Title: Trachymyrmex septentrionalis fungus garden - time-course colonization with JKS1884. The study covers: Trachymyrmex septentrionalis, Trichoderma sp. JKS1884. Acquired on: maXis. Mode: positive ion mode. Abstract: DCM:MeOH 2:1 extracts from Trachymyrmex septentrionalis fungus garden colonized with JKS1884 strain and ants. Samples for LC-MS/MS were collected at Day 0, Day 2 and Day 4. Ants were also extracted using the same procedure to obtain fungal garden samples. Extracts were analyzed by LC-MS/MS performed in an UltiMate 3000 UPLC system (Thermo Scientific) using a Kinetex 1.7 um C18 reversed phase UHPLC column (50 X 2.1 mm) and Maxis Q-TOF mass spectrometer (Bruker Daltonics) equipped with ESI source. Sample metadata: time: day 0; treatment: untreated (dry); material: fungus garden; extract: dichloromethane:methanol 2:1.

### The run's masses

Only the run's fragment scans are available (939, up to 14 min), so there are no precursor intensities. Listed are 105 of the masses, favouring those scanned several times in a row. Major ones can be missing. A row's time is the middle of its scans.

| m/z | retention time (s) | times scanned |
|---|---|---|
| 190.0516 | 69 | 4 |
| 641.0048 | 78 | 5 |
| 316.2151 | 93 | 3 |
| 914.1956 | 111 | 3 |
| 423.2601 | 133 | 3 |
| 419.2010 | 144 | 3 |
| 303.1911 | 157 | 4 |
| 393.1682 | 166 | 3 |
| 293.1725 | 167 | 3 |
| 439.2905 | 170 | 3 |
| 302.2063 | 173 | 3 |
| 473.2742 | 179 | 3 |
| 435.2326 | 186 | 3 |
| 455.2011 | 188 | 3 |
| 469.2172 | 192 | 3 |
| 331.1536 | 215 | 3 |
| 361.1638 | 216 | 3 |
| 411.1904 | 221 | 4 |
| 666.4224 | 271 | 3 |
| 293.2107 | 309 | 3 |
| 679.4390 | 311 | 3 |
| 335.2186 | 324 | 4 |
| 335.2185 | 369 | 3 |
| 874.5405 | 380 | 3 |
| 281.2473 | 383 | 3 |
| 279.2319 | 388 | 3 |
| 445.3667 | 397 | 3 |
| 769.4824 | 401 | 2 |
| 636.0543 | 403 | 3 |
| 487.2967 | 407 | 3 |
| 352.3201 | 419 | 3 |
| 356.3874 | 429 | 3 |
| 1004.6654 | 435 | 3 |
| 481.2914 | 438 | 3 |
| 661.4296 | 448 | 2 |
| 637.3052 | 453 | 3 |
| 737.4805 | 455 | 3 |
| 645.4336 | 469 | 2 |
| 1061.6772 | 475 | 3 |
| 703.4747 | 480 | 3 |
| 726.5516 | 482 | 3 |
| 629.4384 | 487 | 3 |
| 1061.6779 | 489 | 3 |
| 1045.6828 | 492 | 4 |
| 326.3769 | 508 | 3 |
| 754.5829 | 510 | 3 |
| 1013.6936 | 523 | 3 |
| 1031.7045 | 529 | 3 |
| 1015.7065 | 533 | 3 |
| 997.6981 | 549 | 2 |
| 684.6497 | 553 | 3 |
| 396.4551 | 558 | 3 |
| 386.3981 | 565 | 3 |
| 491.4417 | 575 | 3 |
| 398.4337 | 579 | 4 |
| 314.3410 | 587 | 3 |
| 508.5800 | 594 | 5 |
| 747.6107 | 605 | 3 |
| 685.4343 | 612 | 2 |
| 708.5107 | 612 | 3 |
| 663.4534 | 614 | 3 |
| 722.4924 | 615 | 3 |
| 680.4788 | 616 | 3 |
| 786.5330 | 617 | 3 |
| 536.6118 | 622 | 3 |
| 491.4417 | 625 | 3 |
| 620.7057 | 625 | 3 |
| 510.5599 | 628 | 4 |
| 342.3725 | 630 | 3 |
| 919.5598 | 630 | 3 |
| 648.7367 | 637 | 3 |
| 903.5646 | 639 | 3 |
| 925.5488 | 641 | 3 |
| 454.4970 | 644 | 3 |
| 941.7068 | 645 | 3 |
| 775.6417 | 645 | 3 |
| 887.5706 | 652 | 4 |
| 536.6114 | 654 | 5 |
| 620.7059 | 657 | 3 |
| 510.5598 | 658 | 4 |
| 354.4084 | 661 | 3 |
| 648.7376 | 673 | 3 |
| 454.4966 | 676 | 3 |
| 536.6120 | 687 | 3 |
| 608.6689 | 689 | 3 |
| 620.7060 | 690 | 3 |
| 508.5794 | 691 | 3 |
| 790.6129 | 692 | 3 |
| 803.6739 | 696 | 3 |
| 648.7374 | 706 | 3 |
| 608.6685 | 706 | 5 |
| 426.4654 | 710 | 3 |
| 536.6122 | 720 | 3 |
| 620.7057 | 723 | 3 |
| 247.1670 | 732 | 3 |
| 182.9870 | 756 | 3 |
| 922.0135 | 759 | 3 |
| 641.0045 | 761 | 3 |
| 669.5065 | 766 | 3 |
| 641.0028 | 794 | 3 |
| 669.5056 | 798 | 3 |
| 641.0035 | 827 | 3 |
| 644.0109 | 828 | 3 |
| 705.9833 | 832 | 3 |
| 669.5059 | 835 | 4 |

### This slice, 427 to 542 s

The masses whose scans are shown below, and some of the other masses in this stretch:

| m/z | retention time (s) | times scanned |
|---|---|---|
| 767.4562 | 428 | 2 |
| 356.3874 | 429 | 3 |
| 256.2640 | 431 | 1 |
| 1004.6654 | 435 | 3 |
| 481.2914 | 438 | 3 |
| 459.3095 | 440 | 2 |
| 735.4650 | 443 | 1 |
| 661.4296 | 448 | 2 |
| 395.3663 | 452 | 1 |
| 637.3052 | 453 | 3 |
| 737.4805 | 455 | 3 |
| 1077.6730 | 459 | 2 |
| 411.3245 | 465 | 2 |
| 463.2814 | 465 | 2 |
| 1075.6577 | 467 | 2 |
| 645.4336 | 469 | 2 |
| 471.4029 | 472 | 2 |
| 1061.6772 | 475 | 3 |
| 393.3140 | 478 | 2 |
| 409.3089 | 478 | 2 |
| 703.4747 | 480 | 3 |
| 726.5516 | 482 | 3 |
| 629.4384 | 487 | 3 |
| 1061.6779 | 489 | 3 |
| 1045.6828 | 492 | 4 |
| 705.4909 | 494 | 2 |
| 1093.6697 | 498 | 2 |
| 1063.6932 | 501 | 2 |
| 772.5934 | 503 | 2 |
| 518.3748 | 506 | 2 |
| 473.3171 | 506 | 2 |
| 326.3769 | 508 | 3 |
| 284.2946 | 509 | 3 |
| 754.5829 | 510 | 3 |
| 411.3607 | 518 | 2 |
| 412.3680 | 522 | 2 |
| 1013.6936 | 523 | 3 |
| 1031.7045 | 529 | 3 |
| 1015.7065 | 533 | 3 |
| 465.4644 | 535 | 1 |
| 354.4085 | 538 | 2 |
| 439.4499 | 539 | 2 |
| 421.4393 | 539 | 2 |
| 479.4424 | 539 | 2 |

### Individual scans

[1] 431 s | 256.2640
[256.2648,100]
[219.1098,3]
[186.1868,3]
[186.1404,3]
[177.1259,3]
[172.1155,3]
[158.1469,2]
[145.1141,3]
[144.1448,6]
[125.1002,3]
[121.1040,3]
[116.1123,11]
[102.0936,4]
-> Tentative composition C16H34NO+. This scan alone may not settle the call.

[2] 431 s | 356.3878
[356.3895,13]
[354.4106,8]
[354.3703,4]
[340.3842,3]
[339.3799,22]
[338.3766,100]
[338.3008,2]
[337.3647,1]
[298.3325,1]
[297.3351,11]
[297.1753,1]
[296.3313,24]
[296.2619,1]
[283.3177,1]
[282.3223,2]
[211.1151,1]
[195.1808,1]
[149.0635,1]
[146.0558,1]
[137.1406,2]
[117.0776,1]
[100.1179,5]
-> Composition C23H50NO+; not identified further. This scan alone may not settle the call.

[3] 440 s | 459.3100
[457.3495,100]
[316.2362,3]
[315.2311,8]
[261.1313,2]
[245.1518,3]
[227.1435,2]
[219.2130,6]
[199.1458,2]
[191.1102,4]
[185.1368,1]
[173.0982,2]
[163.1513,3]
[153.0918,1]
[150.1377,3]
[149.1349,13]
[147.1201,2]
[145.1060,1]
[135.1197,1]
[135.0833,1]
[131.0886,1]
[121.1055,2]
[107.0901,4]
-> Tentative composition C28H43O5+. This scan alone may not settle the call. Some main peaks are unassigned, so the spectrum may be mixed.

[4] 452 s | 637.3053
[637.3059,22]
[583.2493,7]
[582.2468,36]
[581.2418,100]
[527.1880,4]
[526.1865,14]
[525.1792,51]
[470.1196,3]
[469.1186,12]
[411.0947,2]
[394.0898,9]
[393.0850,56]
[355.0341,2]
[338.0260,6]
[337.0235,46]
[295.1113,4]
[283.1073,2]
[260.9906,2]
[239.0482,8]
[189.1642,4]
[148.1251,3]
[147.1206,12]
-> Tentative composition C33H51O8P2+. Another ion of the same compound would help confirm this.

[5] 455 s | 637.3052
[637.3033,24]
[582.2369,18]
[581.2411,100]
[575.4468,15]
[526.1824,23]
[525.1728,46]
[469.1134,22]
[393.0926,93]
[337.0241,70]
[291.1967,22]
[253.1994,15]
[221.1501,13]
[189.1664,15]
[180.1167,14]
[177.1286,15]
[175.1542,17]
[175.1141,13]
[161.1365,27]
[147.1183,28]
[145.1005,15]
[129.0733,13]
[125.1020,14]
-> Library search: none. No confident formula. Low-mass fragments fit 147.1183 C11H15+.

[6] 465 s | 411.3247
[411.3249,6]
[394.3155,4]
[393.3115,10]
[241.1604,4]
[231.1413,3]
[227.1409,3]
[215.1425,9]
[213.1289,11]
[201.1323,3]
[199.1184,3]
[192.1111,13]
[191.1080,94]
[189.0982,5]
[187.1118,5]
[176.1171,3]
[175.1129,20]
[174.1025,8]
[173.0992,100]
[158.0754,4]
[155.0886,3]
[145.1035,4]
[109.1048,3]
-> Composition C28H43O2+; not identified further. This scan alone may not settle the call. Estimated probability 0.96.

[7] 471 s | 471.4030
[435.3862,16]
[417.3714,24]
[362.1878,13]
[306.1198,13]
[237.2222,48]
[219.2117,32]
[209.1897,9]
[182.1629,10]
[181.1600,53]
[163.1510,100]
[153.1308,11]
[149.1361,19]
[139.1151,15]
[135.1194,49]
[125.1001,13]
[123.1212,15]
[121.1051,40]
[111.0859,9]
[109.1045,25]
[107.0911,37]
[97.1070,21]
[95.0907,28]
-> Fragments: 237.2222 C16H29O+, 181.1600 C12H21O+. Composition C28H55O5+; not identified further. Some main peaks are unassigned, so the spectrum may be mixed.

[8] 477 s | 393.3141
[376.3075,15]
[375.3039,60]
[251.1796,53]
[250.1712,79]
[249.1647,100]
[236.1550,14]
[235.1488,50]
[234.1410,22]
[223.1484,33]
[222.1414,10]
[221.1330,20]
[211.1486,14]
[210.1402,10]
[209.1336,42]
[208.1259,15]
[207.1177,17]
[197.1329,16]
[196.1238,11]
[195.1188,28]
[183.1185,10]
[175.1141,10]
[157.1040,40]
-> Tentative composition C28H41O+. Estimated probability 0.86.

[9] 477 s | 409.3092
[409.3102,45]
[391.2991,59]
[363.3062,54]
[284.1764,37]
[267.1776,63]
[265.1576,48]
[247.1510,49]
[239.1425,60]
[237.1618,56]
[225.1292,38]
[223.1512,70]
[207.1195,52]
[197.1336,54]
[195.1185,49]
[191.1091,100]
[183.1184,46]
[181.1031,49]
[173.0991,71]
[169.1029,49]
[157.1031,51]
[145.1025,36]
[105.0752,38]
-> Tentative composition C28H41O2+. This scan alone may not settle the call.

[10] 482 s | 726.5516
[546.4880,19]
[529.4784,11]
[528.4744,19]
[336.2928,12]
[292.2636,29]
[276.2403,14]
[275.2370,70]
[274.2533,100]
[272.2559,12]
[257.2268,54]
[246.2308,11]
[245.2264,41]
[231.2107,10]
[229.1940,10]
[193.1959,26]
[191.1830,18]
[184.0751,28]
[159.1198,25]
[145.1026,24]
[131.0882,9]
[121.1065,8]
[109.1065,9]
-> Ion C41H76NO9+, likely [M+H]+ of C41H75NO9; structure open. Estimated probability 0.94. Class: Sphingolipids.

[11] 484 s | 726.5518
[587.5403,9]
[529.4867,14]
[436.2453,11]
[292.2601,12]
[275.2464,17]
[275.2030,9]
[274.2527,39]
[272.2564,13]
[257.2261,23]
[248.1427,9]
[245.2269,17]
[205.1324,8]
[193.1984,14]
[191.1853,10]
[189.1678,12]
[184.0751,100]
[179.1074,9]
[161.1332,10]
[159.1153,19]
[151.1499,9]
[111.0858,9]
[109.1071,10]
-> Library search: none. No confident formula. Low-mass fragments fit 161.1332 C12H17+, 151.1499 C11H19+.

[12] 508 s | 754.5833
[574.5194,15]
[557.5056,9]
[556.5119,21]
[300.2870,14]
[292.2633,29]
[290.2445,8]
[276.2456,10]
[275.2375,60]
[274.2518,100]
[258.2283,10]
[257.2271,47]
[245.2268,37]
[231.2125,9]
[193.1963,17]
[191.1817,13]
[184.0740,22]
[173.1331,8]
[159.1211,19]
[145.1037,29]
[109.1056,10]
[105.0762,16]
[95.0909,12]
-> Assigned product ions: 556.5119 C37H66NO2+, 292.2633 C19H34NO+, 275.2375 C19H31O+, 257.2271 C19H29+, 245.2268 C18H29+, 193.1963 C14H25+. Ion C43H80NO9+, likely [M+H]+ of C43H79NO9; structure open. Estimated probability 0.98. Class: Sphingolipids.

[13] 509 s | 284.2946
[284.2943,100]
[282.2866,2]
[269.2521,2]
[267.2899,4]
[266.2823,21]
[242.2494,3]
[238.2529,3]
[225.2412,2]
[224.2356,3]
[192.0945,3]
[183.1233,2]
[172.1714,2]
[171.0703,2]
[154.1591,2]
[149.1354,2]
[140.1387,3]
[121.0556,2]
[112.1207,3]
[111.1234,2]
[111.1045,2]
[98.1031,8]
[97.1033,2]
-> Assigned ions: 242.2494 C15H32NO+, 238.2529 C16H32N+, 172.1714 C10H22NO+, 154.1591 C10H20N+. Composition C18H38NO+; not identified further.

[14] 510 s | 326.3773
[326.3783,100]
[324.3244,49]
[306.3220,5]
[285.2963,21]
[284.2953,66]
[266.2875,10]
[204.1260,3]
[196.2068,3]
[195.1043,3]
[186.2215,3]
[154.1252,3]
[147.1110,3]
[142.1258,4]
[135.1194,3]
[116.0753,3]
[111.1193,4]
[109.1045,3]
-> Tentative composition C22H48N+. This scan alone may not settle the call.

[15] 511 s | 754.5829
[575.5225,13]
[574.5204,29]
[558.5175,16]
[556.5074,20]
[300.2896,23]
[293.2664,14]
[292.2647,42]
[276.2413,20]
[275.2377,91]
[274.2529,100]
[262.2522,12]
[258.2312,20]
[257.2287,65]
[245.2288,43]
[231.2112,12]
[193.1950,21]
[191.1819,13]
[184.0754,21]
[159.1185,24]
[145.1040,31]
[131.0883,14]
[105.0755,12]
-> Fragment formulas: 275.2377 C19H31O+, 274.2529 C19H32N+, 257.2287 C19H29+, 245.2288 C18H29+. Ion C43H80NO9+, likely [M+H]+ of C43H79NO9; structure open. Estimated probability 0.98. Class: Sphingolipids.

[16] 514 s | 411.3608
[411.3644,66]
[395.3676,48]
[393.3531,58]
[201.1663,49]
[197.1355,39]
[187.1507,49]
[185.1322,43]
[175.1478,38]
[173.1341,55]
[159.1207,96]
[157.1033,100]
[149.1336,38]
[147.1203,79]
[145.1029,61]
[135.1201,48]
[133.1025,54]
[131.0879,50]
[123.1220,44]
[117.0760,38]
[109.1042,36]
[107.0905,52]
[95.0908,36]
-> Composition C29H47O+; not identified further. Another ion of the same compound would help confirm this. Some main peaks are unassigned, so the spectrum may be mixed.

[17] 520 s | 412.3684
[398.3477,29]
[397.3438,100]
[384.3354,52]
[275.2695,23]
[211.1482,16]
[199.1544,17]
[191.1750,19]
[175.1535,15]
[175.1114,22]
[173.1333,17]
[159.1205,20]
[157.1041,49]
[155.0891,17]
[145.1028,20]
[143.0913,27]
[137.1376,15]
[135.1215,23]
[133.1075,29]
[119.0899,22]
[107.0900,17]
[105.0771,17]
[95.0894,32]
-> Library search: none. No confident formula. Low-mass fragments fit 173.1333 C13H17+, 145.1028 C11H13+.

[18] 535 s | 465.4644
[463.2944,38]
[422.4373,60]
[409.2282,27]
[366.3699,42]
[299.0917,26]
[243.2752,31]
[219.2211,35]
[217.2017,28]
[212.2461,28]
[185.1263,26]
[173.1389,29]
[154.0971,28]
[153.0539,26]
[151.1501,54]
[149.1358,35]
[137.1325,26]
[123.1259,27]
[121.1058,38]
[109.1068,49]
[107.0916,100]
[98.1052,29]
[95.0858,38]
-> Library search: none. No confident formula. Low-mass fragments fit 137.1325 C10H17+, 95.0858 C7H11+.

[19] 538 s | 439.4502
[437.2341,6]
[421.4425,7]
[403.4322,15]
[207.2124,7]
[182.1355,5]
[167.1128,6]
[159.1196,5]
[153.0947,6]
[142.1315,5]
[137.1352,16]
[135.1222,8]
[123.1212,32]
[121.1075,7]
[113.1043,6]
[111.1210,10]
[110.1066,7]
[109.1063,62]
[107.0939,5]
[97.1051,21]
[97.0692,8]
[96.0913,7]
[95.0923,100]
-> Fragments: 421.4425 C29H57O+, 403.4322 C29H55+, 207.2124 C15H27+. Tentative composition C29H59O2+. Some main peaks are unassigned, so the spectrum may be mixed.

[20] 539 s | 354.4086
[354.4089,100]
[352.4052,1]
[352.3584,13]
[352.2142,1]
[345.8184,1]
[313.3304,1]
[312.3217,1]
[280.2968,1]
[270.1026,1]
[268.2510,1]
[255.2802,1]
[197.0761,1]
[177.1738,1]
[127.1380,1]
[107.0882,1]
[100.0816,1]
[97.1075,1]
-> Tentative composition C24H52N+.

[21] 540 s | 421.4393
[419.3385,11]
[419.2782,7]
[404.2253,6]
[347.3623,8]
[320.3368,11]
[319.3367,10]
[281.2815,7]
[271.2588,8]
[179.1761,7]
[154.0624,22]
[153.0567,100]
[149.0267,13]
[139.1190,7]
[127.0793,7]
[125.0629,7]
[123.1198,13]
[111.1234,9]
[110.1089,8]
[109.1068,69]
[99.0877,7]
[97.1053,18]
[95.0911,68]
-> Tentative composition C29H57O+. Another ion of the same compound would help confirm this. Some main peaks are unassigned, so the spectrum may be mixed.

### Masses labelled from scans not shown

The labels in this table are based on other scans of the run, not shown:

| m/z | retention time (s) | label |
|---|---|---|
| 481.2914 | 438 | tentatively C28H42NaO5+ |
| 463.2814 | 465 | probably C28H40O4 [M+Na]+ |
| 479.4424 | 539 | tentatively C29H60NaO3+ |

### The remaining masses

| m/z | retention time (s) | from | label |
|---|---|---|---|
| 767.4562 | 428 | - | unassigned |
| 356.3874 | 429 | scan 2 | probably C23H50NO+ |
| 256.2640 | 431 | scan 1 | tentatively C16H34NO+ |
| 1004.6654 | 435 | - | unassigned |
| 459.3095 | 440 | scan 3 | tentatively C28H43O5+ (the spectrum may be mixed) |
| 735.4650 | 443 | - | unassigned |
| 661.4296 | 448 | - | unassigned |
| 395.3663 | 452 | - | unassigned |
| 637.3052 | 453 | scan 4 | tentatively C33H51O8P2+ |
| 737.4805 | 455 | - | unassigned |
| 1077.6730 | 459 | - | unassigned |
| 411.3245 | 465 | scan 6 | probably C28H43O2+ |
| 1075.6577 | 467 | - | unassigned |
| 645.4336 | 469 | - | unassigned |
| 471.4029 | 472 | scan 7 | probably C28H55O5+ (the spectrum may be mixed) |
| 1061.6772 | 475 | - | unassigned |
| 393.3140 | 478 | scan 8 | tentatively C28H41O+ |
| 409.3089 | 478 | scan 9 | tentatively C28H41O2+ |
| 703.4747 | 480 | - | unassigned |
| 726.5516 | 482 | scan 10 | probably C41H75NO9 [M+H]+ |
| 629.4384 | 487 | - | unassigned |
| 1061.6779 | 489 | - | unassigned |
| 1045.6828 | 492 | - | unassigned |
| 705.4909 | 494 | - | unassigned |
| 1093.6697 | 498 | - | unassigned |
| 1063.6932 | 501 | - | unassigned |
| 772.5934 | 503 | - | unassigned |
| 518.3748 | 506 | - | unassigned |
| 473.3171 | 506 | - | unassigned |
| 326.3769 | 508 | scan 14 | tentatively C22H48N+ |
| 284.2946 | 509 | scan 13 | probably C18H38NO+ |
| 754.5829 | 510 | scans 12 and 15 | probably C43H79NO9 [M+H]+ |
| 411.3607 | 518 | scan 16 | probably C29H47O+ (the spectrum may be mixed) |
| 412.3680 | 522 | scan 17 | unassigned |
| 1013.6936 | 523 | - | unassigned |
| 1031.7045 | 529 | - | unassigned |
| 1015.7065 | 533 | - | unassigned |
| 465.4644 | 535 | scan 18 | unassigned |
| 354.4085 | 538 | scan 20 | tentatively C24H52N+ |
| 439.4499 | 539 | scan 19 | tentatively C29H59O2+ (the spectrum may be mixed) |
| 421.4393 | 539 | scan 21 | tentatively C29H57O+ (the spectrum may be mixed) |